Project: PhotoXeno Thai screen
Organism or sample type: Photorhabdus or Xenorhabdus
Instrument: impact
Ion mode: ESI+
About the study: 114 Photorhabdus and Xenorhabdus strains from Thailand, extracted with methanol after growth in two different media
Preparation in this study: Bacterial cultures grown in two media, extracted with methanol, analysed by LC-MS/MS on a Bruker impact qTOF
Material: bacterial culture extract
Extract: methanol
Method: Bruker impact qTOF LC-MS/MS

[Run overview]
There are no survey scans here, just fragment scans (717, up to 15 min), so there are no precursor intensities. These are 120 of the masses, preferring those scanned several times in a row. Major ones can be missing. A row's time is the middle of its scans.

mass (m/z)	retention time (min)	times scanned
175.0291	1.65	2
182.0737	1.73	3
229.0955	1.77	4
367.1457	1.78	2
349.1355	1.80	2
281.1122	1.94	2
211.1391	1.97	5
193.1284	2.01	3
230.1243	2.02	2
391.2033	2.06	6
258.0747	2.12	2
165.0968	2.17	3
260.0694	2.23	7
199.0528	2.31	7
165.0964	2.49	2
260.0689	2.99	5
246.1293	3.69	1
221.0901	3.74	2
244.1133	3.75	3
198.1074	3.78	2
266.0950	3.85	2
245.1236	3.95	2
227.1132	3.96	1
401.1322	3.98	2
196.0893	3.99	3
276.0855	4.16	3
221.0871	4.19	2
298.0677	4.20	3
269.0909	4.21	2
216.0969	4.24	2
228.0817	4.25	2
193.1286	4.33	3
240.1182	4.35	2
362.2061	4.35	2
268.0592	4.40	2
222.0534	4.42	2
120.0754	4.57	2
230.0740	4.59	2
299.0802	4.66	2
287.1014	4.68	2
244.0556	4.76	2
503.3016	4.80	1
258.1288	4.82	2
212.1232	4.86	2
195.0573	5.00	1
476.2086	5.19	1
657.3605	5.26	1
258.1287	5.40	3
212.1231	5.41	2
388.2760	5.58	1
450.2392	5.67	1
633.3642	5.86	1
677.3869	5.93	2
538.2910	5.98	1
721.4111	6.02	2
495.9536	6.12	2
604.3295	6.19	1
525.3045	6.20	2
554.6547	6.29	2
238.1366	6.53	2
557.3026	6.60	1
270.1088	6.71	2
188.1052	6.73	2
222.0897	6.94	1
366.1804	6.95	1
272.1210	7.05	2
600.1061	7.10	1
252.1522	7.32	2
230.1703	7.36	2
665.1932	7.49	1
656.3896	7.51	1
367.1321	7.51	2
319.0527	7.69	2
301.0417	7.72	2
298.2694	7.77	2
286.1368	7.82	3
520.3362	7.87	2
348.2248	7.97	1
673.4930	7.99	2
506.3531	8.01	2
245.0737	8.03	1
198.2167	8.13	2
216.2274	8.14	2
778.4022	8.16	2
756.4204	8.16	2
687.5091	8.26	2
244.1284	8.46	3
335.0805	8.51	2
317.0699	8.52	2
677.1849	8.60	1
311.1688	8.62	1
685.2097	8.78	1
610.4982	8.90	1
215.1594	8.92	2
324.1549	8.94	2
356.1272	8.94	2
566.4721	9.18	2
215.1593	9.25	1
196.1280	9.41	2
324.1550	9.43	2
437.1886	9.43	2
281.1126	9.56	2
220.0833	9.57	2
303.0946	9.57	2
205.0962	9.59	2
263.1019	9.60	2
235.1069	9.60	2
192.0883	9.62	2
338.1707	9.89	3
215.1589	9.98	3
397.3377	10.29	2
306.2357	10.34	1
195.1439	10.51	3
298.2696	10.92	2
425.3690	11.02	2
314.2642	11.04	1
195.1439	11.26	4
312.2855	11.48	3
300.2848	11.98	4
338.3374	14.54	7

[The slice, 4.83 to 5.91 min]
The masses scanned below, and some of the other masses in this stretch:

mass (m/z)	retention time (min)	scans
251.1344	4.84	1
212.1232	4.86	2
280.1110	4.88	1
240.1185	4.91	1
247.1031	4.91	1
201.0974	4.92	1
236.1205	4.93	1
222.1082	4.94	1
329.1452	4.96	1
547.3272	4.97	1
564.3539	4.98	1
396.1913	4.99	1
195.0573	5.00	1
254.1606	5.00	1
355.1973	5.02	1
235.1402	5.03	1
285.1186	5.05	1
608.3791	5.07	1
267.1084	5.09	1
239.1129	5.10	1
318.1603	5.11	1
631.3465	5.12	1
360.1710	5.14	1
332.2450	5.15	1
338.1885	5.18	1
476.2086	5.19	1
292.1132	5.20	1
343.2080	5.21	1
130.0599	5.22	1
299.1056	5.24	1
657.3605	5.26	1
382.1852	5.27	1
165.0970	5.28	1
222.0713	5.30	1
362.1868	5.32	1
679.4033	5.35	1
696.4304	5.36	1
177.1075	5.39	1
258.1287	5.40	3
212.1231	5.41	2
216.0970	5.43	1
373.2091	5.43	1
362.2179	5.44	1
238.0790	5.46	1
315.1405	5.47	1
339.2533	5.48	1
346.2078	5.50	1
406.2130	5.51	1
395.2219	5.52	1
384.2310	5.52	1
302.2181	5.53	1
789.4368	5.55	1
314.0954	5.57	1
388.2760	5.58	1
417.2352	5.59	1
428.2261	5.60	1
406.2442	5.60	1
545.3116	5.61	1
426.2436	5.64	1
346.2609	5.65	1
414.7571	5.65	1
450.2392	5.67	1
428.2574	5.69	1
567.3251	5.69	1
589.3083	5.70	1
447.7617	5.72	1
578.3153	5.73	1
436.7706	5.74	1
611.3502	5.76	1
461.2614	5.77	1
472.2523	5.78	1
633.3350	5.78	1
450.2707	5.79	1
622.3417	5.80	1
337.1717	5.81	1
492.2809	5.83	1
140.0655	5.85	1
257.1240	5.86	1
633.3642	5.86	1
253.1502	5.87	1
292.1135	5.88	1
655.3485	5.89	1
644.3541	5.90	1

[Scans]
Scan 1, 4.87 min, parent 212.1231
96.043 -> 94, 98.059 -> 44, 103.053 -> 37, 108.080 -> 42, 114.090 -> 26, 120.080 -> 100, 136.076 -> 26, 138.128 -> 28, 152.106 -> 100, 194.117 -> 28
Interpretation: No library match. No formula scored well. Small ions: 138.128 C9H16N+.

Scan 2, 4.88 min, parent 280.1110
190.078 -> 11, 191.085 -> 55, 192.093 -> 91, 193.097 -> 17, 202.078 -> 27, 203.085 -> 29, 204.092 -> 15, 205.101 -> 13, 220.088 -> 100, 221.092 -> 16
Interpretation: Probably not a sample metabolite as such: calcium adduct ion, CaC17H20O+. Estimated probability 0.54.

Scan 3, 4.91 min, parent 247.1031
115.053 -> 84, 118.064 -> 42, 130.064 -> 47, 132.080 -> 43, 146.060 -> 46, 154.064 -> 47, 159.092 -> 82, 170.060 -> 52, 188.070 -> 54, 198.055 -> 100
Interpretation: Probably not a sample metabolite as such: calcium adduct ion, CaC10H23O2S+. Estimated probability 0.58.

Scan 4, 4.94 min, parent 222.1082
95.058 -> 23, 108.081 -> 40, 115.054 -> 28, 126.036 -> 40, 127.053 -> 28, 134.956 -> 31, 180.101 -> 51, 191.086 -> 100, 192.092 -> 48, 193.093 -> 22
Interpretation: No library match. No formula scored well. Small ions: 108.081 C7H10N+.

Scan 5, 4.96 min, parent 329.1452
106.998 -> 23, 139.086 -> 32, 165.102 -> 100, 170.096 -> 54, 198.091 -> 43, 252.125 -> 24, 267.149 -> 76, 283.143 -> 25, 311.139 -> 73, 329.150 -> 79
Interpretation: Ion C18H21N2O4+, likely [M+H]+ of C18H20N2O4; structure open. This scan alone may not settle the call. Estimated probability 0.70.
Peaks: m/z 329.150 C18H21N2O4+ precursor | m/z 311.139 C18H19N2O3+ (H2O lost) | m/z 283.143 C17H19N2O2+ (CH2O2 lost) | m/z 267.149 C17H19N2O+ (CH2O3 lost) | m/z 198.091 C13H12NO+ | m/z 170.096 C12H12N+ | m/z 165.102 C9H13N2O+ | m/z 139.086 C7H11N2O+

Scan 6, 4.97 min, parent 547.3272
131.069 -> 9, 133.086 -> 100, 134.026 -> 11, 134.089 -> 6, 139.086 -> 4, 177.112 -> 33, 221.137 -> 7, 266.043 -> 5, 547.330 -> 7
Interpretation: [M+H]+ of C24H50O13, probably dodecaethylene glycol, OCCOCCOCCOCCOCCOCCOCCOCCOCCOCCOCCOCCO. Estimated probability 0.83.
Peaks: m/z 547.330 C24H51O13+ precursor | m/z 221.137 C10H21O5+ (piece *CCOCCOCCOCCOCCO) | m/z 177.112 C8H17O4+ (piece *CCOCCOCCOCCO) | m/z 131.069 C6H11O3+
Chance of each structure for C24H50O13 [M+H]+: dodecaethylene glycol, OCCOCCOCCOCCOCCOCCOCCOCCOCCOCCOCCOCCO 0.83 | something else 0.17

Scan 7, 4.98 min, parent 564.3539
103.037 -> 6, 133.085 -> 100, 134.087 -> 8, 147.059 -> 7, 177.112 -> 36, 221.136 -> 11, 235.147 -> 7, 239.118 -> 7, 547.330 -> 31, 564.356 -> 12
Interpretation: Appears at about the same time as scan 6, and together they fit one molecule, C24H50O13, as [M+H]+ there and [M+NH4]+ here. [M+NH4]+ of C24H50O13, probably dodecaethylene glycol, OCCOCCOCCOCCOCCOCCOCCOCCOCCOCCOCCOCCO. Estimated probability 0.83.
Peaks: m/z 564.356 C24H54NO13+ precursor | m/z 547.330 C24H51O13+ (NH3 lost) | m/z 235.147 C18H19+ | m/z 221.136 C10H21O5+ (piece *CCOCCOCCOCCOCCO) | m/z 177.112 C8H17O4+ (piece *CCOCCOCCOCCO) | m/z 103.037 C4H7O3+
Chance of each structure for C24H50O13 [M+NH4]+: dodecaethylene glycol, OCCOCCOCCOCCOCCOCCOCCOCCOCCOCCOCCOCCO 0.83 | something else 0.17

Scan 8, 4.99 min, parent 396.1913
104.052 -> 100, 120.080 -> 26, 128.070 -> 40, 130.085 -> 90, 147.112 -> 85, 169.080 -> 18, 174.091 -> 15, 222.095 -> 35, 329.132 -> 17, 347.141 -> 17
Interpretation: Ion C19H30N3O4S+, likely [M+H]+ of C19H29N3O4S; structure open. Estimated probability 0.77.
Peaks: m/z 347.141 C18H23N2O3S+ | m/z 329.132 C18H21N2O2S+ | m/z 222.095 C12H16NOS+ | m/z 174.091 C11H12NO+ | m/z 169.080 C8H13N2S+ | m/z 147.112 C6H15N2O2+ | m/z 130.085 C6H12NO2+ | m/z 128.070 C6H10NO2+ | m/z 120.080 C8H10N+ | m/z 104.052 C4H10NS+

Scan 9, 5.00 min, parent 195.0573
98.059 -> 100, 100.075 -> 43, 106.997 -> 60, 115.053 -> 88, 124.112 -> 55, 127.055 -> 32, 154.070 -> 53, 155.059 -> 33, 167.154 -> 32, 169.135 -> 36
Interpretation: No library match. No formula scored well.

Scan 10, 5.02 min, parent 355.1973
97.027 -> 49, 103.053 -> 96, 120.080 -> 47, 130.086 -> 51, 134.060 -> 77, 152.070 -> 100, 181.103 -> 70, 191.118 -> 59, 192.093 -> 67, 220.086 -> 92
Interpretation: Ion formula probably C21H27N2O3+. This scan alone may not settle the call. Estimated probability 0.73.
Peaks: m/z 191.118 C11H15N2O+ | m/z 152.070 C8H10NO2+ | m/z 134.060 C8H8NO+ | m/z 130.086 C6H12NO2+ | m/z 120.080 C8H10N+ | m/z 103.053 C8H7+ | m/z 97.027 C5H5O2+

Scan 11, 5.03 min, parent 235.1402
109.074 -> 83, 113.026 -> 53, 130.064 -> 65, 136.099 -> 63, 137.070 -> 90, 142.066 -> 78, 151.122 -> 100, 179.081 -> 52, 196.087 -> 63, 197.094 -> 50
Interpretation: Ion formula probably C11H20N2NaO2+. This ion alone may not settle the call. Estimated probability 0.75.
Peaks: m/z 151.122 C9H15N2+ (C2H5NaO2 lost) | m/z 130.064 C9H8N+

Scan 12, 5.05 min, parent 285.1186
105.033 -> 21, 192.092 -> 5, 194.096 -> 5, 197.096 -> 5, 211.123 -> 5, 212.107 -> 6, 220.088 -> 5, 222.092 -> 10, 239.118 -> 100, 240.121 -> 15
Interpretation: Probably not a sample metabolite as such: calcium adduct ion, CaC13H25O2S+. Estimated probability 0.63.

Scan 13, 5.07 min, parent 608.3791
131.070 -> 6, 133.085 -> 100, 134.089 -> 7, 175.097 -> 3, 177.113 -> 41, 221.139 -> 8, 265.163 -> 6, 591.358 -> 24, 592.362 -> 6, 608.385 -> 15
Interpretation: [M+NH4]+ of C26H54O14, probably HO-PEG13-OH, OCCOCCOCCOCCOCCOCCOCCOCCOCCOCCOCCOCCOCCO. Estimated probability 0.89.
Peaks: m/z 608.385 C26H58NO14+ precursor | m/z 591.358 C26H55O14+ (NH3 lost) | m/z 265.163 C12H25O6+ (piece *CCOCCOCCOCCOCCOCCO) | m/z 221.139 C10H21O5+ (piece *CCOCCOCCOCCOCCO) | m/z 177.113 C8H17O4+ (piece *CCOCCOCCOCCO) | m/z 131.070 C6H11O3+
Chance of each structure for C26H54O14 [M+NH4]+: HO-PEG13-OH, OCCOCCOCCOCCOCCOCCOCCOCCOCCOCCOCCOCCOCCO 0.89 | something else 0.11

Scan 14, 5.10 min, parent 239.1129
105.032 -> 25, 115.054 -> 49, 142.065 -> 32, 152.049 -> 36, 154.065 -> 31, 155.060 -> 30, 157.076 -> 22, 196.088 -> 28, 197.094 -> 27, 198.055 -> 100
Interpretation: Probably not a sample metabolite as such: calcium adduct ion, CaC8H23O5+. Estimated probability 0.66.

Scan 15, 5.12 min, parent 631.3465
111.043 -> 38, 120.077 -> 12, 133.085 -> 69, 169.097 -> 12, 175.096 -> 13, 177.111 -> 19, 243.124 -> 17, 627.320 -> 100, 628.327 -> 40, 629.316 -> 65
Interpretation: Ion formula probably C31H47N6O8+. This scan alone may not settle the call.

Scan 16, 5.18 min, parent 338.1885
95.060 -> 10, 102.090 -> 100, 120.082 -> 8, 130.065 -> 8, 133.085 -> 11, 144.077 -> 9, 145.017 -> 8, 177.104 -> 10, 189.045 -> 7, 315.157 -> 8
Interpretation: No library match. Formula candidates: C17H28N3O2S+ 0.09.

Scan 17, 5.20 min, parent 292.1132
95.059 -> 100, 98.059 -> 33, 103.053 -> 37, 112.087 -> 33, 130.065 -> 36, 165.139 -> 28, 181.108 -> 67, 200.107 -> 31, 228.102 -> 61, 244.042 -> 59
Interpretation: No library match. No formula scored well. Small ions: 165.139 C10H17N2+.

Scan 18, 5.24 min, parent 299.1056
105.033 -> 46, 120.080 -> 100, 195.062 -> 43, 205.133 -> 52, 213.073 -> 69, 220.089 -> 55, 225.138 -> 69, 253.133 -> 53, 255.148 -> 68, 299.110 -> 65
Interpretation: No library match. No formula scored well.

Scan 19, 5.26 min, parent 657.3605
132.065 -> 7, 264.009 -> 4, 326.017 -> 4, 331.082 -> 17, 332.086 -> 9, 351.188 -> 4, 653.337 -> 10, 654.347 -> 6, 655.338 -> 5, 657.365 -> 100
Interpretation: Ion formula probably C28H58NaO15+. This ion alone may not settle the call.

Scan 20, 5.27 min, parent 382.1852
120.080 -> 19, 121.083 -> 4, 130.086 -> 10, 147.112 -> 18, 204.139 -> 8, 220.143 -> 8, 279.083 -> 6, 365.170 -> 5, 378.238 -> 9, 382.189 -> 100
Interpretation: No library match. No formula scored well.

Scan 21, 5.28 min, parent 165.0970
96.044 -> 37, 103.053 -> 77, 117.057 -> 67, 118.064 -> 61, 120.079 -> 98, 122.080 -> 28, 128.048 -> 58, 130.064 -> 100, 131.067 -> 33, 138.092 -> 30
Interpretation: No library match. No formula scored well.

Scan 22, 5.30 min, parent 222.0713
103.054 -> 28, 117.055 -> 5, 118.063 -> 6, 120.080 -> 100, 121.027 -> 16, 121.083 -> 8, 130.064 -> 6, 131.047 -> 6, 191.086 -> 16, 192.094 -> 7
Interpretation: Ion C11H12NO4+, likely [M+H]+ of C11H11NO4; structure open. Estimated probability 0.77.
Peaks: m/z 131.047 C9H7O+ (C2H5NO3 lost) | m/z 130.064 C9H8N+ (C2H4O4 lost) | m/z 121.027 C7H5O2+ | m/z 120.080 C8H10N+ | m/z 118.063 C8H8N+ | m/z 117.055 C5H9O3+ | m/z 103.054 C8H7+

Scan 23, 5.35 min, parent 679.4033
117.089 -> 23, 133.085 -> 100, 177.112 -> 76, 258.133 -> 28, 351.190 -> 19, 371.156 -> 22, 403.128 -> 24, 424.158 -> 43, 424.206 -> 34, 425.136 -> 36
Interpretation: Ion formula probably C30H63O16+. This scan alone may not settle the call.

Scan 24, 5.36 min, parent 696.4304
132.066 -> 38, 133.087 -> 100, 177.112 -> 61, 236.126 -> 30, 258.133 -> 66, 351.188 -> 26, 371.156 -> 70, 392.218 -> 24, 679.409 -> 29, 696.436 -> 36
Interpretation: Ion formula probably C30H66NO16+. Estimated probability 0.65.
Peaks: m/z 696.436 C30H66NO16+ precursor | m/z 679.409 C30H63O16+ (NH3 lost) | m/z 258.133 C12H20NO5+ | m/z 236.126 C13H18NO3+ | m/z 177.112 C8H17O4+

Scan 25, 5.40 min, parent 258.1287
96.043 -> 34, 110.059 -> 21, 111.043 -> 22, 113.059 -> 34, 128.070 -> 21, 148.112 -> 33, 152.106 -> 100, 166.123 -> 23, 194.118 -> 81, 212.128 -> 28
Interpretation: Ion C12H20NO5+, likely [M+H]+ of C12H19NO5; structure open. Estimated probability 0.73.
Peaks: m/z 212.128 C11H18NO3+ (CH2O2 lost) | m/z 194.118 C11H16NO2+ (CH2O2 + H2O lost) | m/z 166.123 C10H16NO+ (C2H4O4 lost) | m/z 152.106 C9H14NO+ | m/z 148.112 C10H14N+ | m/z 128.070 C6H10NO2+ | m/z 113.059 C6H9O2+ | m/z 111.043 C6H7O2+ | m/z 110.059 C6H8NO+ | m/z 96.043 C5H6NO+

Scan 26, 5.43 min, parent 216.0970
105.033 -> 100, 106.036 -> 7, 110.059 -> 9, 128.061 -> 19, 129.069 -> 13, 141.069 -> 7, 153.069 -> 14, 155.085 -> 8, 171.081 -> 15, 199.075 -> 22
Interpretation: Ion formula probably C8H14N3O4+. The call may need more than this one scan. Estimated probability 0.57.
Peaks: m/z 110.059 C6H8NO+ | m/z 105.033 C7H5O+

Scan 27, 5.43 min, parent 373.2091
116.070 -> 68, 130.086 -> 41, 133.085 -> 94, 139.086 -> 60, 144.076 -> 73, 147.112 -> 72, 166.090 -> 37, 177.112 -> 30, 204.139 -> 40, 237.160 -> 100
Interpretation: Ion formula probably C21H29N2O4+. Estimated probability 0.51.
Peaks: m/z 204.139 C13H18NO+ | m/z 147.112 C6H15N2O2+ | m/z 139.086 C7H11N2O+ | m/z 130.086 C6H12NO2+ | m/z 116.070 C5H10NO2+

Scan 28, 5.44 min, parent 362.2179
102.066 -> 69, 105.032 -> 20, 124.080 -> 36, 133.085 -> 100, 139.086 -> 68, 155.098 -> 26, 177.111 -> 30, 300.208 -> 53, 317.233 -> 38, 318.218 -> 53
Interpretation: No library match. No formula scored well.

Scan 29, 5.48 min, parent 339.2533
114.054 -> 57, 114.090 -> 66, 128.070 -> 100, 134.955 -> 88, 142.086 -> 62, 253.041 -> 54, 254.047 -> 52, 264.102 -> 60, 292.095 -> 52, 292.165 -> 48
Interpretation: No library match. No formula scored well.

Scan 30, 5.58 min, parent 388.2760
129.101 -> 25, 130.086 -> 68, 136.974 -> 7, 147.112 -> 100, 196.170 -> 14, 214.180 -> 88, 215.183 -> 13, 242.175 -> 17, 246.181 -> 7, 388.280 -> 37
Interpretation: Ion C19H38N3O5+, likely [M+H]+ of C19H37N3O5; structure open. This scan alone may not settle the call. Estimated probability 0.73.
Peaks: m/z 388.280 C19H38N3O5+ precursor | m/z 246.181 C11H24N3O3+ | m/z 242.175 C13H24NO3+ | m/z 214.180 C12H24NO2+ | m/z 196.170 C12H22NO+ | m/z 147.112 C6H15N2O2+ | m/z 130.086 C6H12NO2+ | m/z 129.101 C6H13N2O+
Chance of each structure for C19H37N3O5 [M+H]+: CCCCCC(O)CC(=O)NC(C(=O)NC(CCCCN)C(=O)O)C(C)C (in silico) 0.14 | something else 0.86

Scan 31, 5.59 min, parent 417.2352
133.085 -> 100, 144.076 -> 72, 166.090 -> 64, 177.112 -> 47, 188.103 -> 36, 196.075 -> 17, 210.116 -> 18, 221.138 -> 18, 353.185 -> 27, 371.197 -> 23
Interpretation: Ion C23H33N2O5+, likely [M+H]+ of C23H32N2O5; structure open. This scan alone may not settle the call. Estimated probability 0.72.
Peaks: m/z 371.197 C21H27N2O4+ (C2H6O lost) | m/z 353.185 C21H25N2O3+ | m/z 196.075 C13H10NO+

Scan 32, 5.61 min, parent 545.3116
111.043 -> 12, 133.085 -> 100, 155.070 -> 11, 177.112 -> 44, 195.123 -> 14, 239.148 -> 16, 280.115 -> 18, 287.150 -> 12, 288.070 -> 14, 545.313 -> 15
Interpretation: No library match. Formula candidates: C24H49O13+ 0.40.

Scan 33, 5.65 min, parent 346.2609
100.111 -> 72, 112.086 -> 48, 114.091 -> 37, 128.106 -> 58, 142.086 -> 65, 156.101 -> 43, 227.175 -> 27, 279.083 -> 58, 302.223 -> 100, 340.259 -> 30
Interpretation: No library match. No formula scored well. Small ions: 100.111 C6H14N+.

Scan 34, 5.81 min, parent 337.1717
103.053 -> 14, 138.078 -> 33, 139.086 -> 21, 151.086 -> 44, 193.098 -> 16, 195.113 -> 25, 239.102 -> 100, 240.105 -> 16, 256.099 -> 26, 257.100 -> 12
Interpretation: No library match. Formula candidates: C12H25N4O7+ 0.09.

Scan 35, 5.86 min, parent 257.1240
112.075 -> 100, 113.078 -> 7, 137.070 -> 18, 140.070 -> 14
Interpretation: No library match. Formula candidates: C10H17N4O4+ 0.18.

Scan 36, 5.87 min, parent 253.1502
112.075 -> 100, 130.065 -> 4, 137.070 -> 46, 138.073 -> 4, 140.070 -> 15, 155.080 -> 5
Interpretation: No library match. Formula candidates: C13H21N2O3+ 0.20.

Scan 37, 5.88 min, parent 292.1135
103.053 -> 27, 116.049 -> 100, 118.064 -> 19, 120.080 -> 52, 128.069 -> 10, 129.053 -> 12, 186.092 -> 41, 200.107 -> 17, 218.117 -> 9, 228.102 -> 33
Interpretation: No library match. Formula candidates: C15H18NO5+ 0.35.

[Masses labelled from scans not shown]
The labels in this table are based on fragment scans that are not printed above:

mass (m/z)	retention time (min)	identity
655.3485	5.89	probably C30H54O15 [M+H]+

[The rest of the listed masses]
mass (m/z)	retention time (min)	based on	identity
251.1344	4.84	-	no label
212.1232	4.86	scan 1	no label
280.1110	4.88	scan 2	probably a calcium adduct ion
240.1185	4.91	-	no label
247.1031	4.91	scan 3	probably a calcium adduct ion
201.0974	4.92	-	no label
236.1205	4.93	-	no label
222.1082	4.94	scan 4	no label
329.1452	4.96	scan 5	probably C18H20N2O4 [M+H]+
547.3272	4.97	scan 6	likely dodecaethylene glycol, C24H50O13 [M+H]+, usually a lab contaminant
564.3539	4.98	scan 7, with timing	probably [M+NH4]+ of the molecule that gives 547.3272 (likely dodecaethylene glycol), usually a lab contaminant
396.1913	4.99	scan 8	probably C19H29N3O4S [M+H]+
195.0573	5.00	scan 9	no label
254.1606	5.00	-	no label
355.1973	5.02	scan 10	tentatively C21H27N2O3+
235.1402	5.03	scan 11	tentatively C11H20N2NaO2+
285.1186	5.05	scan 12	probably a calcium adduct ion
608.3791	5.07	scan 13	likely HO-PEG13-OH, C26H54O14 [M+NH4]+, usually a lab contaminant
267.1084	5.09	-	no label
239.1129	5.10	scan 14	probably a calcium adduct ion
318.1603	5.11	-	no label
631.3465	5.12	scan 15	tentatively C31H47N6O8+
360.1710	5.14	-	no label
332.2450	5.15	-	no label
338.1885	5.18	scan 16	no label
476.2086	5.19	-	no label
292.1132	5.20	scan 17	no label
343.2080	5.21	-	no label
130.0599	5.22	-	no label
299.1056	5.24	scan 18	no label
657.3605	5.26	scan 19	tentatively C28H58NaO15+
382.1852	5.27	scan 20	no label
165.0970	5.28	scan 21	no label
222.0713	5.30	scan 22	probably C11H11NO4 [M+H]+
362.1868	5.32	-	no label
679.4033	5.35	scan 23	tentatively C30H63O16+
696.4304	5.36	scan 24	tentatively C30H66NO16+
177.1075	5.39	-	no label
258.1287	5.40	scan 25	probably C12H19NO5 [M+H]+
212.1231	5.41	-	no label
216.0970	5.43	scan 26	tentatively C8H14N3O4+
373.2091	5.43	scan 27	tentatively C21H29N2O4+
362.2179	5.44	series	likely an ethoxylated polymer, one of a series with steps of C2H4O
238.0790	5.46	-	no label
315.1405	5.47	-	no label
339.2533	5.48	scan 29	no label
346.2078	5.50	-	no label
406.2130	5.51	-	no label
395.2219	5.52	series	likely an ethoxylated polymer, one of a series with steps of C2H4O
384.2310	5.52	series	likely an ethoxylated polymer, one of a series with steps of C2H4O
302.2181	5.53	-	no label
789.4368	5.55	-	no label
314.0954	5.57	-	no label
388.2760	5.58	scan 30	probably C19H37N3O5 [M+H]+
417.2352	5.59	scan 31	probably C23H32N2O5 [M+H]+
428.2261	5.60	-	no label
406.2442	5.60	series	likely an ethoxylated polymer, one of a series with steps of C2H4O
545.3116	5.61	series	likely an ethoxylated polymer, one of a series with steps of C2H4O
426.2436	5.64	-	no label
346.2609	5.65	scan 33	no label
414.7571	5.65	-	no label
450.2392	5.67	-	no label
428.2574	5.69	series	likely an ethoxylated polymer, one of a series with steps of C2H4O
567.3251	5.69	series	likely an ethoxylated polymer, one of a series with steps of C2H4O
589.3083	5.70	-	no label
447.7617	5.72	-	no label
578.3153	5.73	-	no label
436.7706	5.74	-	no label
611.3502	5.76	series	likely an ethoxylated polymer, one of a series with steps of C2H4O
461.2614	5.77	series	likely an ethoxylated polymer, one of a series with steps of C2H4O
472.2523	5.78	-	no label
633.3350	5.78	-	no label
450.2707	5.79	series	likely an ethoxylated polymer, one of a series with steps of C2H4O
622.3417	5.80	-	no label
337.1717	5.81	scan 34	no label
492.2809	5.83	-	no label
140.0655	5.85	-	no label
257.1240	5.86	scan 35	no label
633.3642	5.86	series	likely an ethoxylated polymer, one of a series with steps of C2H4O
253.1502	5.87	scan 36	no label
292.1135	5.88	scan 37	no label
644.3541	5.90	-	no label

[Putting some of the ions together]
- At 4.97 min, 2 masses probably come from one molecule, likely dodecaethylene glycol (C24H50O13), usually a lab contaminant: 547.3272 [M+H]+ and 564.3539 [M+NH4]+.